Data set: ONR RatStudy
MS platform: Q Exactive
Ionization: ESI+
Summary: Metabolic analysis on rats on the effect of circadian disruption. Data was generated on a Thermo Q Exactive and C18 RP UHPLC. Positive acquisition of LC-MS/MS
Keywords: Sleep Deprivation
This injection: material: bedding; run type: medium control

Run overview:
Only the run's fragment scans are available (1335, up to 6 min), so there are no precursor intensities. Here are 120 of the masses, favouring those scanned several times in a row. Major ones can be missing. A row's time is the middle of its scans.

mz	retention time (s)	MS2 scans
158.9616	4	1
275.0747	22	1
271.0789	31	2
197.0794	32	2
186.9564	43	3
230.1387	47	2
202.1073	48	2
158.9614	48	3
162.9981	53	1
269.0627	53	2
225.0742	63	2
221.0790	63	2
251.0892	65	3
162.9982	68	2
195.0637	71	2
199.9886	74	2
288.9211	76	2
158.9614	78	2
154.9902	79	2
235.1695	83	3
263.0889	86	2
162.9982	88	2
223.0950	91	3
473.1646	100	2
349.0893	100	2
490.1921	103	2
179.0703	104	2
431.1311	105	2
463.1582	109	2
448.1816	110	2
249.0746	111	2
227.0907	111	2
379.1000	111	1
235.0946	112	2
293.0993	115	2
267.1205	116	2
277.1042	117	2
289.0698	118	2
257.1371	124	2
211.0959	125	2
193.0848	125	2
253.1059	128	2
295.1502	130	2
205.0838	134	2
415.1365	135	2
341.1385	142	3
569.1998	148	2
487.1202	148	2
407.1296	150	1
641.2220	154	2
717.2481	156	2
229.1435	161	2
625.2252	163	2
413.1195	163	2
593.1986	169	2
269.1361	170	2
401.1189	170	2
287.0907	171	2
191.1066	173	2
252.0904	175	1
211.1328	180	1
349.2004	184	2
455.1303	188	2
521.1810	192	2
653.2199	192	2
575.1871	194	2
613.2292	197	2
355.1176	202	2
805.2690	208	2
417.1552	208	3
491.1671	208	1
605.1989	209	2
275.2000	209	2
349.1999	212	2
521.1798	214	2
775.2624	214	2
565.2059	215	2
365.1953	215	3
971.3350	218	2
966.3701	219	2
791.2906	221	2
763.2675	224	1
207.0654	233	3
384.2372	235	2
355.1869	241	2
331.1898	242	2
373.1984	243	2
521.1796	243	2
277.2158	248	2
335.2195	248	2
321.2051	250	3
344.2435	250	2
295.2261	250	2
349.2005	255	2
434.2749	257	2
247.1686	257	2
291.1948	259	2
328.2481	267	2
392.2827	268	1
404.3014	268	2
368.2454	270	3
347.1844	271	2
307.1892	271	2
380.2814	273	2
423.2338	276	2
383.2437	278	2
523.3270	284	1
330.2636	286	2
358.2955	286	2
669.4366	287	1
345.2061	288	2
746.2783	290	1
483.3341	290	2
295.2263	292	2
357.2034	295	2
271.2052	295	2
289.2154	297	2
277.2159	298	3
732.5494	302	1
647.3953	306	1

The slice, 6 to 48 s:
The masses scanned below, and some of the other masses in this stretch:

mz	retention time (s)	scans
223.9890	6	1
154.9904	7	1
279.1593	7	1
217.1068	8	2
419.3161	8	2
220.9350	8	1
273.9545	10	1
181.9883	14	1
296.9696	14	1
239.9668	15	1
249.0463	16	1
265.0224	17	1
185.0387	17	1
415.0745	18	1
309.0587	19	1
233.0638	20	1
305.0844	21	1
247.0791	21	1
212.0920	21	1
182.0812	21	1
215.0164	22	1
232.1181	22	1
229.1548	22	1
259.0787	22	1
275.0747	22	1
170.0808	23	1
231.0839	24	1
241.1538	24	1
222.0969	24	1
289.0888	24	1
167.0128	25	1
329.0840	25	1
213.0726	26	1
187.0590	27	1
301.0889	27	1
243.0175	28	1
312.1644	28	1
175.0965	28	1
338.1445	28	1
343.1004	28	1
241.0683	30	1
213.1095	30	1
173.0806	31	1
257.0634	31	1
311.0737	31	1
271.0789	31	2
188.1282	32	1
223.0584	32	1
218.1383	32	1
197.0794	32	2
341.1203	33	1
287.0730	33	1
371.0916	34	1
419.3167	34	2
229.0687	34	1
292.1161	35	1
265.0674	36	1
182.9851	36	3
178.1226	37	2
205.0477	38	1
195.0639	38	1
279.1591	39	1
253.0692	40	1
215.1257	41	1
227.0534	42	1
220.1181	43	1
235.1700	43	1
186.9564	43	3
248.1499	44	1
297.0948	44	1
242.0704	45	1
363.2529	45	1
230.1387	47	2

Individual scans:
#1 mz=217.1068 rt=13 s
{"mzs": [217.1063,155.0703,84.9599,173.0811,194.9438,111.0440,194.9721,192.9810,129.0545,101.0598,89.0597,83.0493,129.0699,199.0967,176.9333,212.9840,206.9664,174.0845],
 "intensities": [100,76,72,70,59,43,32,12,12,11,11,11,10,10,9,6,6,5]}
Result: Likely Lactone G (AA-DEG), O=C1CCCCC(=O)OCCOCCO1 (C10H16O5, [M+H]+).
Fragment ions: 217.1063 = C10H17O5+ precursor | 199.0967 = C10H15O4+ loss of H2O | 173.0811 = C8H13O4+ loss of C2H4O | 155.0703 = C8H11O3+ loss of C2H6O2 | 129.0545 = C6H9O3+ loss of C4H8O2 | 111.0440 = C6H7O2+ loss of C4H10O3 | 101.0598 = C5H9O2+ loss of C5H8O3 | 89.0597 = C4H9O2+ loss of C6H8O3 | 83.0493 = C5H7O+ loss of C5H10O4
Possible structures for C10H16O5 [M+H]+ (probability): Lactone G (AA-DEG), O=C1CCCCC(=O)OCCOCCO1, p=0.73 | not listed, p=0.27

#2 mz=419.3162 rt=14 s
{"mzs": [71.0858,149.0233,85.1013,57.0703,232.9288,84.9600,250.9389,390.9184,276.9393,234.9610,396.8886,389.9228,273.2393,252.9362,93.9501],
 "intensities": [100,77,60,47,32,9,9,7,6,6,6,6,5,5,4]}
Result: Ion C26H43O4+, likely [M+H]+ of C26H42O4; structure open. Likely class: Benzene and substituted derivatives.
Fragment ions: 149.0233 = C8H5O3+ | 85.1013 = C6H13+ | 71.0858 = C5H11+ | 57.0703 = C4H9+

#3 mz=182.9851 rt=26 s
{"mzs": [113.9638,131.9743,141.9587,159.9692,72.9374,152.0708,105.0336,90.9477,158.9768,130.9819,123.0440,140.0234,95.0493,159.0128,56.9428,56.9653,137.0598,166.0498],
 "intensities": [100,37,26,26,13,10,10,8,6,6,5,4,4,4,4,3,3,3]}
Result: Reads as inorganic or metal-containing ion.

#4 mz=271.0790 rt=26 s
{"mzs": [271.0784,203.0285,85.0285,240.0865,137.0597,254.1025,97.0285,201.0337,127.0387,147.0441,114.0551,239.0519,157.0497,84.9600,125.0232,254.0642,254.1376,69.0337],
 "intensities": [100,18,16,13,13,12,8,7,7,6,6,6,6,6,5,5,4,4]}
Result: Precursor loses CH4O to 239.0519. Low-mass fragments fit 114.0551 C5H8NO2+, 85.0285 C4H5O2+, 69.0337 C4H5O+.

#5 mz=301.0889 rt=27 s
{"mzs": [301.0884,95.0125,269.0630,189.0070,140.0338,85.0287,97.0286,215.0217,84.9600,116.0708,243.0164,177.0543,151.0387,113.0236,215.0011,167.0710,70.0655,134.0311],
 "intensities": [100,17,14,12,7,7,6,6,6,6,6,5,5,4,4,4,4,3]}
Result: Precursor loses CH4O to 269.0630. Low-mass fragments fit 140.0338 C6H6NO3+, 113.0236 C5H5O3+, 97.0286 C5H5O2+, 95.0125 C5H3O2+, 85.0287 C4H5O2+, 70.0655 C4H8N+.

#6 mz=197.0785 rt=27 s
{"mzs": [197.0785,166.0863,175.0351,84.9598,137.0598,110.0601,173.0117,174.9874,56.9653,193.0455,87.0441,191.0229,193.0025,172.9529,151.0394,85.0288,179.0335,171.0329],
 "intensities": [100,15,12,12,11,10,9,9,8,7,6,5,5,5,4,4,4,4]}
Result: Ion formula C8H14NaO4+; adduct and structure open. This ion alone may not settle the call.

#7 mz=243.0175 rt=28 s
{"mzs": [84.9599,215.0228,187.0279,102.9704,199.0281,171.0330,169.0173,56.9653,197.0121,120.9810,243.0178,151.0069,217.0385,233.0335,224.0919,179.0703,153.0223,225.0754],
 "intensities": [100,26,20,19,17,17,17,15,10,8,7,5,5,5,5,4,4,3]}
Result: Likely calcium adduct ion: CaC8H11O6+.

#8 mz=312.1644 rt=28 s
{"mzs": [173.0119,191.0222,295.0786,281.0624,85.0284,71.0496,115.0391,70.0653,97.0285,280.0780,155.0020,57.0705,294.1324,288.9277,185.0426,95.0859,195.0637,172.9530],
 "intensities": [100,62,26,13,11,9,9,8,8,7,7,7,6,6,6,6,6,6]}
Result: Low-mass fragments fit 115.0391 C5H7O3+, 95.0859 C7H11+, 85.0284 C4H5O2+, 71.0496 C4H7O+, 70.0653 C4H8N+, 57.0705 C4H9+.

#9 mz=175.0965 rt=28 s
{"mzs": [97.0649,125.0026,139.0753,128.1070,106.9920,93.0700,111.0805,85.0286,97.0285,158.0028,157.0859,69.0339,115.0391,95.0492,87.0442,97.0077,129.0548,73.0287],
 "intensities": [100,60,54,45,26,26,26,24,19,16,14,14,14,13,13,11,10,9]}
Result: Ion C8H15O4+, likely [M+H]+ of C8H14O4; structure open.
Fragment ions: 157.0859 = C8H13O3+ loss of H2O | 139.0753 = C8H11O2+ loss of 2 H2O | 129.0548 = C6H9O3+ loss of C2H6O | 115.0391 = C5H7O3+ loss of C3H8O | 111.0805 = C7H11O+ loss of CH2O2 + H2O | 97.0649 = C6H9O+ loss of C2H6O3 | 97.0285 = C5H5O2+ | 95.0492 = C6H7O+ | 93.0700 = C7H9+ | 87.0442 = C4H7O2+ loss of C4H8O2 | 85.0286 = C4H5O2+ loss of C4H10O2 | 73.0287 = C3H5O2+ loss of C5H10O2 | 69.0339 = C4H5O+ loss of C4H10O3

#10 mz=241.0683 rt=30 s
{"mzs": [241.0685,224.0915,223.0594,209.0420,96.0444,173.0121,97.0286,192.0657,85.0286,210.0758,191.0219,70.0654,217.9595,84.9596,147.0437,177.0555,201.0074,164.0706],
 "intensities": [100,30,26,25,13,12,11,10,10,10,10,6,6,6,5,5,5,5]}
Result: Precursor loses CH4O to 209.0420. Low-mass fragments fit 97.0286 C5H5O2+, 85.0286 C4H5O2+, 70.0654 C4H8N+.

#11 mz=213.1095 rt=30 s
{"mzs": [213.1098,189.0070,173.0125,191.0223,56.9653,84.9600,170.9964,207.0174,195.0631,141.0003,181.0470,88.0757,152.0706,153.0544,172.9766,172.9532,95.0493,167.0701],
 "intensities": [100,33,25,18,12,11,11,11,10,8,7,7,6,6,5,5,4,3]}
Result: Low-mass fragments fit 88.0757 C4H10NO+.

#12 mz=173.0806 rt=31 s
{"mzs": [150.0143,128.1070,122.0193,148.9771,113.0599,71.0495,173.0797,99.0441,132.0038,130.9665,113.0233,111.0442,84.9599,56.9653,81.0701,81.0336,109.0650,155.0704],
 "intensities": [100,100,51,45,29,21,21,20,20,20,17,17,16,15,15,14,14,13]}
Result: Ion formula probably C7H10N4Na+. May be an in-source fragment. Some main peaks are unassigned, so the spectrum may be mixed.

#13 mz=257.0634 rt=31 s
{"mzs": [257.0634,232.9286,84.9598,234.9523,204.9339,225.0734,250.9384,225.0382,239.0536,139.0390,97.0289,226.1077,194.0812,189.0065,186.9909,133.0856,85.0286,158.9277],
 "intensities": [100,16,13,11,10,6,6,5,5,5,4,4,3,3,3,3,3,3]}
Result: Precursor loses H2O to 239.0536, CH4O to 225.0382. Low-mass fragments fit 97.0289 C5H5O2+, 85.0286 C4H5O2+.

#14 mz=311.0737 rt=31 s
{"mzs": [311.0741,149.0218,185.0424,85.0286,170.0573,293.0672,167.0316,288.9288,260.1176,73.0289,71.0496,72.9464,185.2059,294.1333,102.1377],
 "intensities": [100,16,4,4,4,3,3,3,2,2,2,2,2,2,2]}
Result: Ion C12H16NaO8+, likely [M+Na]+ of C12H16O8; structure open. Likely class: Organooxygen compounds.
Fragment ions: 311.0741 = C12H16NaO8+ precursor | 185.0424 = C6H10NaO5+ loss of C6H6O3 | 170.0573 = C8H10O4+• | 167.0316 = C6H8NaO4+ loss of C6H8O4 | 149.0218 = C6H6NaO3+ loss of C6H10O5 | 85.0286 = C4H5O2+ | 73.0289 = C3H5O2+ | 71.0496 = C4H7O+

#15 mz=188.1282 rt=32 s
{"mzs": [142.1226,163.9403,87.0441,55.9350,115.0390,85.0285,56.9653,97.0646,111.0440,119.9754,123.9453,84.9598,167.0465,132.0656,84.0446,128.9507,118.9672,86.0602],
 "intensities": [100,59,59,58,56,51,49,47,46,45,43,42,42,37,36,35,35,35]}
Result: Ion formula C9H18NO3+; adduct and structure open.
Fragment ions: 142.1226 = C8H16NO+ loss of CH2O2 | 132.0656 = C5H10NO3+ loss of C4H8 | 115.0390 = C5H7O3+ loss of C4H11N | 111.0440 = C6H7O2+ | 97.0646 = C6H9O+ loss of C3H9NO2 | 87.0441 = C4H7O2+ loss of C5H11NO | 86.0602 = C4H8NO+ loss of C5H10O2 | 85.0285 = C4H5O2+ loss of C5H13NO | 84.0446 = C4H6NO+ loss of C5H12O2

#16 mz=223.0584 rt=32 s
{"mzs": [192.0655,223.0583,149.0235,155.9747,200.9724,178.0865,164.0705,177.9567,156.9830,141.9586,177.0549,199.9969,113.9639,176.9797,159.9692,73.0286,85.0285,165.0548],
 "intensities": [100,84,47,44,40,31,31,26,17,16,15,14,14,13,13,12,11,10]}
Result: Low-mass fragments fit 85.0285 C4H5O2+, 73.0286 C3H5O2+.

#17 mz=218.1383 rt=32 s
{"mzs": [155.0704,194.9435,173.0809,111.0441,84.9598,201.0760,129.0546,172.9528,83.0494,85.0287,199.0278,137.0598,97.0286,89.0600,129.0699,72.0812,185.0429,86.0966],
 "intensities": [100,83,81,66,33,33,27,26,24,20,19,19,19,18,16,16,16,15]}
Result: Ion C10H20NO4+, likely [M+NH4]+ of C10H16O4; structure open.
Fragment ions: 173.0809 = C8H13O4+ loss of C2H7N | 155.0704 = C8H11O3+ | 137.0598 = C8H9O2+ | 129.0699 = C10H9+ | 129.0546 = C6H9O3+ loss of C4H11NO | 111.0441 = C6H7O2+ | 97.0286 = C5H5O2+ | 89.0600 = C4H9O2+ loss of C6H11NO2 | 85.0287 = C4H5O2+ loss of C6H15NO2 | 83.0494 = C5H7O+ loss of C5H13NO3

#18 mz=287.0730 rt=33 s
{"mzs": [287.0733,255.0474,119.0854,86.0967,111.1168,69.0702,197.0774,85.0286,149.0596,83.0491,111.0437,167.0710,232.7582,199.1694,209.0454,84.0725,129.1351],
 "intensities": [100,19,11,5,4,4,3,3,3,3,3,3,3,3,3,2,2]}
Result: Precursor loses CH4O to 255.0474. Low-mass fragments fit 119.0854 C9H11+, 86.0967 C5H12N+, 85.0286 C4H5O2+, 69.0702 C5H9+.

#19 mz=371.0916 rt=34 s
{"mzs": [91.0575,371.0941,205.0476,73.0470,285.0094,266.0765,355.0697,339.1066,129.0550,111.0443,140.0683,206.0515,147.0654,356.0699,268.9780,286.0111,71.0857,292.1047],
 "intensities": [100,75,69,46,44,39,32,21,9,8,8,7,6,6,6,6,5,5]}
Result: Low-mass fragments fit 129.0550 C6H9O3+, 111.0443 C6H7O2+.

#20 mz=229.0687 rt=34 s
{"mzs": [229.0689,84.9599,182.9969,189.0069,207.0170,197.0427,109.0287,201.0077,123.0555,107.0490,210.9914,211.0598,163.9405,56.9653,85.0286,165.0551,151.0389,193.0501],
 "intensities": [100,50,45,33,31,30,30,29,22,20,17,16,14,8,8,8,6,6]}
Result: Ion formula probably C8H14NaO6+. The call may need more than this one scan.

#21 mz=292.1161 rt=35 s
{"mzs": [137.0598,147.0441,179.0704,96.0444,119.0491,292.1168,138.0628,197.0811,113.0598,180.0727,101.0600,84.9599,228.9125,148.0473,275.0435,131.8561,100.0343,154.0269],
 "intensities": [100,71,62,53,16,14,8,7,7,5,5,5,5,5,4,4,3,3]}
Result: Ion formula probably C15H18NO5+.
Fragment ions: 292.1168 = C15H18NO5+ precursor | 197.0811 = C10H13O4+ loss of C5H5NO | 179.0704 = C10H11O3+ loss of C5H7NO2 | 147.0441 = C9H7O2+ loss of C6H11NO3 | 137.0598 = C8H9O2+ loss of C7H9NO3 | 119.0491 = C8H7O+ loss of C7H11NO4 | 113.0598 = C6H9O2+ loss of C9H9NO3 | 101.0600 = C5H9O2+ loss of C10H9NO3 | 96.0444 = C5H6NO+ loss of C10H12O4

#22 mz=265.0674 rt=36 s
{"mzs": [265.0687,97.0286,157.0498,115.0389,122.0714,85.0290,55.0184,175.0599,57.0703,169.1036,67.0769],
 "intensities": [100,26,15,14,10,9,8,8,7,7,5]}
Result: Low-mass fragments fit 115.0389 C5H7O3+, 97.0286 C5H5O2+, 85.0290 C4H5O2+, 57.0703 C4H9+, 55.0184 C3H3O+.

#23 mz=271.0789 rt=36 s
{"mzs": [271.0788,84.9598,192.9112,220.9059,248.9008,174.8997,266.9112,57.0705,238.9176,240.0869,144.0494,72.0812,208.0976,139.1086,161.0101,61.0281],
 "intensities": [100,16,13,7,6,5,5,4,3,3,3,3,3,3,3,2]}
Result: Low-mass fragments fit 61.0281 C2H5O2+, 57.0705 C4H9+.

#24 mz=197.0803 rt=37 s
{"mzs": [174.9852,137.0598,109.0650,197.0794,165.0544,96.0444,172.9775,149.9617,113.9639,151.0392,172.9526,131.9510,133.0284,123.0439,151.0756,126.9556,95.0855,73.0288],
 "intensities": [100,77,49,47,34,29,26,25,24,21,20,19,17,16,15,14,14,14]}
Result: Appears at about the same time as scan 9, and together they fit one molecule, C8H14O4, as [M+H]+ there and [M+Na]+ here. Without that clue: Ion formula probably C10H13O4+. The call may need more than this one scan.

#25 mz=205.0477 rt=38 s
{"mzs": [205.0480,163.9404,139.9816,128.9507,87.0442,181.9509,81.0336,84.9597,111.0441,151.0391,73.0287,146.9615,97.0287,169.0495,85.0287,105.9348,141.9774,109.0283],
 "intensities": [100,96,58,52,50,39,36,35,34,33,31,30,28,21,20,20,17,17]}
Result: Low-mass fragments fit 97.0287 C5H5O2+, 87.0442 C4H7O2+, 85.0287 C4H5O2+, 73.0287 C3H5O2+.

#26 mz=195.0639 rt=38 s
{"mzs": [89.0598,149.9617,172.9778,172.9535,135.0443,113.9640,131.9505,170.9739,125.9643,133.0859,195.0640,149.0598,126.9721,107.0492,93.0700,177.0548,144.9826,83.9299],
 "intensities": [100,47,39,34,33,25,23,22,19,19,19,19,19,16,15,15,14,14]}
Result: Ion C10H11O4+, likely [M+H]+ of C10H10O4; structure open.

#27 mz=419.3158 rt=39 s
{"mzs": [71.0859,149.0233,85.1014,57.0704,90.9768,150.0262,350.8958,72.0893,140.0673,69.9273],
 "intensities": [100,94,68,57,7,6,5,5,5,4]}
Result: Ion C26H43O4+, likely [M+H]+ of C26H42O4; structure open. Likely class: Benzene and substituted derivatives.
Fragment ions: 149.0233 = C8H5O3+ | 85.1014 = C6H13+ | 71.0859 = C5H11+ | 57.0704 = C4H9+

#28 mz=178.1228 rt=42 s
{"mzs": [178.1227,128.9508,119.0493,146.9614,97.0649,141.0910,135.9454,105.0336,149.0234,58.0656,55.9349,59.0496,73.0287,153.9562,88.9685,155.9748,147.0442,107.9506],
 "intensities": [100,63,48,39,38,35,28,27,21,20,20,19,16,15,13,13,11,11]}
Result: Ion formula C11H16NO+; adduct and structure open. Some main peaks are unassigned, so the spectrum may be mixed.

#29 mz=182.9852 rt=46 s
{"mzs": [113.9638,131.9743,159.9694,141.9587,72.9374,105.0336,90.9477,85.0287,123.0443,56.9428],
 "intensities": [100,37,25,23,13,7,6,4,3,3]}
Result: Reads as inorganic or metal-containing ion.

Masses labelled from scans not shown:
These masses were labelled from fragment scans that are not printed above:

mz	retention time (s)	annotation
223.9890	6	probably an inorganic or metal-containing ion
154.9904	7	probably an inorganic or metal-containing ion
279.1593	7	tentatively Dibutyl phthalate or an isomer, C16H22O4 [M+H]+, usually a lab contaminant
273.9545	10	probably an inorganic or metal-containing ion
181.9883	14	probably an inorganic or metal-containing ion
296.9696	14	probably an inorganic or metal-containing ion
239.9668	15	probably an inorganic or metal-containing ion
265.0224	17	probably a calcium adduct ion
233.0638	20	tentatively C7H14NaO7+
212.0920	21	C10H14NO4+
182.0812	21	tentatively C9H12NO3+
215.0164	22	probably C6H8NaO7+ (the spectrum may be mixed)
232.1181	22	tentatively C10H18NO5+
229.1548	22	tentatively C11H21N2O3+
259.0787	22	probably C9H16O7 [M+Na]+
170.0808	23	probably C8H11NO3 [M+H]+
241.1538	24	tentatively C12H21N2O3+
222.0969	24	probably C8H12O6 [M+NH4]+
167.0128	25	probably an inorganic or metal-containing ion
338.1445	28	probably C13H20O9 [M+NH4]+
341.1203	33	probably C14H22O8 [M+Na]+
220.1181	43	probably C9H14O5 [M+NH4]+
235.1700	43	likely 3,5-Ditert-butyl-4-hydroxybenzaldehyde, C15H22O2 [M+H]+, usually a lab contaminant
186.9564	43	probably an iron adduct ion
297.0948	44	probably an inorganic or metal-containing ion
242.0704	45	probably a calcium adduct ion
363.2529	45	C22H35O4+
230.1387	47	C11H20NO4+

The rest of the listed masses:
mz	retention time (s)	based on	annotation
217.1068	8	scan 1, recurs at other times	likely Lactone G (AA-DEG), C10H16O5 [M+H]+, usually a lab contaminant (perhaps background, or a peak's tail)
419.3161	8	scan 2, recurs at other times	probably C26H42O4 [M+H]+ (perhaps background, or a peak's tail)
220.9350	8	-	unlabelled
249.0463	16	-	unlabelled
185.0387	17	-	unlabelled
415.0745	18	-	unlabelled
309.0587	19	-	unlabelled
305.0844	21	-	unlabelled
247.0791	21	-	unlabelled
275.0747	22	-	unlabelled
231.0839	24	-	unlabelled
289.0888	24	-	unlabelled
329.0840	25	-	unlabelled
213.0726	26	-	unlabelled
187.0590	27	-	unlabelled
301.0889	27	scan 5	unlabelled
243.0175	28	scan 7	probably a calcium adduct ion
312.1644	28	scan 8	unlabelled
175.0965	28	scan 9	probably C8H14O4 [M+H]+
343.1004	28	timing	probably [M+Na]+ of the molecule that gives 338.1445 (C13H20O9)
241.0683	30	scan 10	unlabelled
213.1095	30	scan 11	unlabelled
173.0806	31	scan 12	tentatively C7H10N4Na+ (the spectrum may be mixed)
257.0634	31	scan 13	unlabelled
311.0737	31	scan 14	probably C12H16O8 [M+Na]+
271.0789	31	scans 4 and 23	unlabelled
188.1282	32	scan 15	C9H18NO3+
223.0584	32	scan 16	unlabelled
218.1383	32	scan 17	probably C10H16O4 [M+NH4]+
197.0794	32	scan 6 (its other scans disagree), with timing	probably [M+Na]+ of the molecule that gives 175.0965 (C8H14O4)
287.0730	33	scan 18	unlabelled
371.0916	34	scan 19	unlabelled
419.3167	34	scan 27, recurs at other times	probably C26H42O4 [M+H]+ (perhaps background, or a peak's tail)
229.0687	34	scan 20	tentatively C8H14NaO6+
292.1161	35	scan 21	tentatively C15H18NO5+
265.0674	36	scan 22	unlabelled
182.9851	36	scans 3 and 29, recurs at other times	probably an inorganic or metal-containing ion (perhaps background, or a peak's tail)
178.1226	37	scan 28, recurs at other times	probably C11H16NO+ (the spectrum may be mixed) (perhaps background, or a peak's tail)
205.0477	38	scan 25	unlabelled
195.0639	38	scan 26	probably C10H10O4 [M+H]+
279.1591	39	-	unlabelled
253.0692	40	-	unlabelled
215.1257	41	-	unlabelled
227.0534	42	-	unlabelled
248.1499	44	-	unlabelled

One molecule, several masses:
- At 28 s, 2 masses probably come from one molecule, C8H14O4: 175.0965 [M+H]+ and 197.0794 [M+Na]+.
- At 28 s, 2 masses probably come from one molecule, C13H20O9: 338.1445 [M+NH4]+ and 343.1004 [M+Na]+.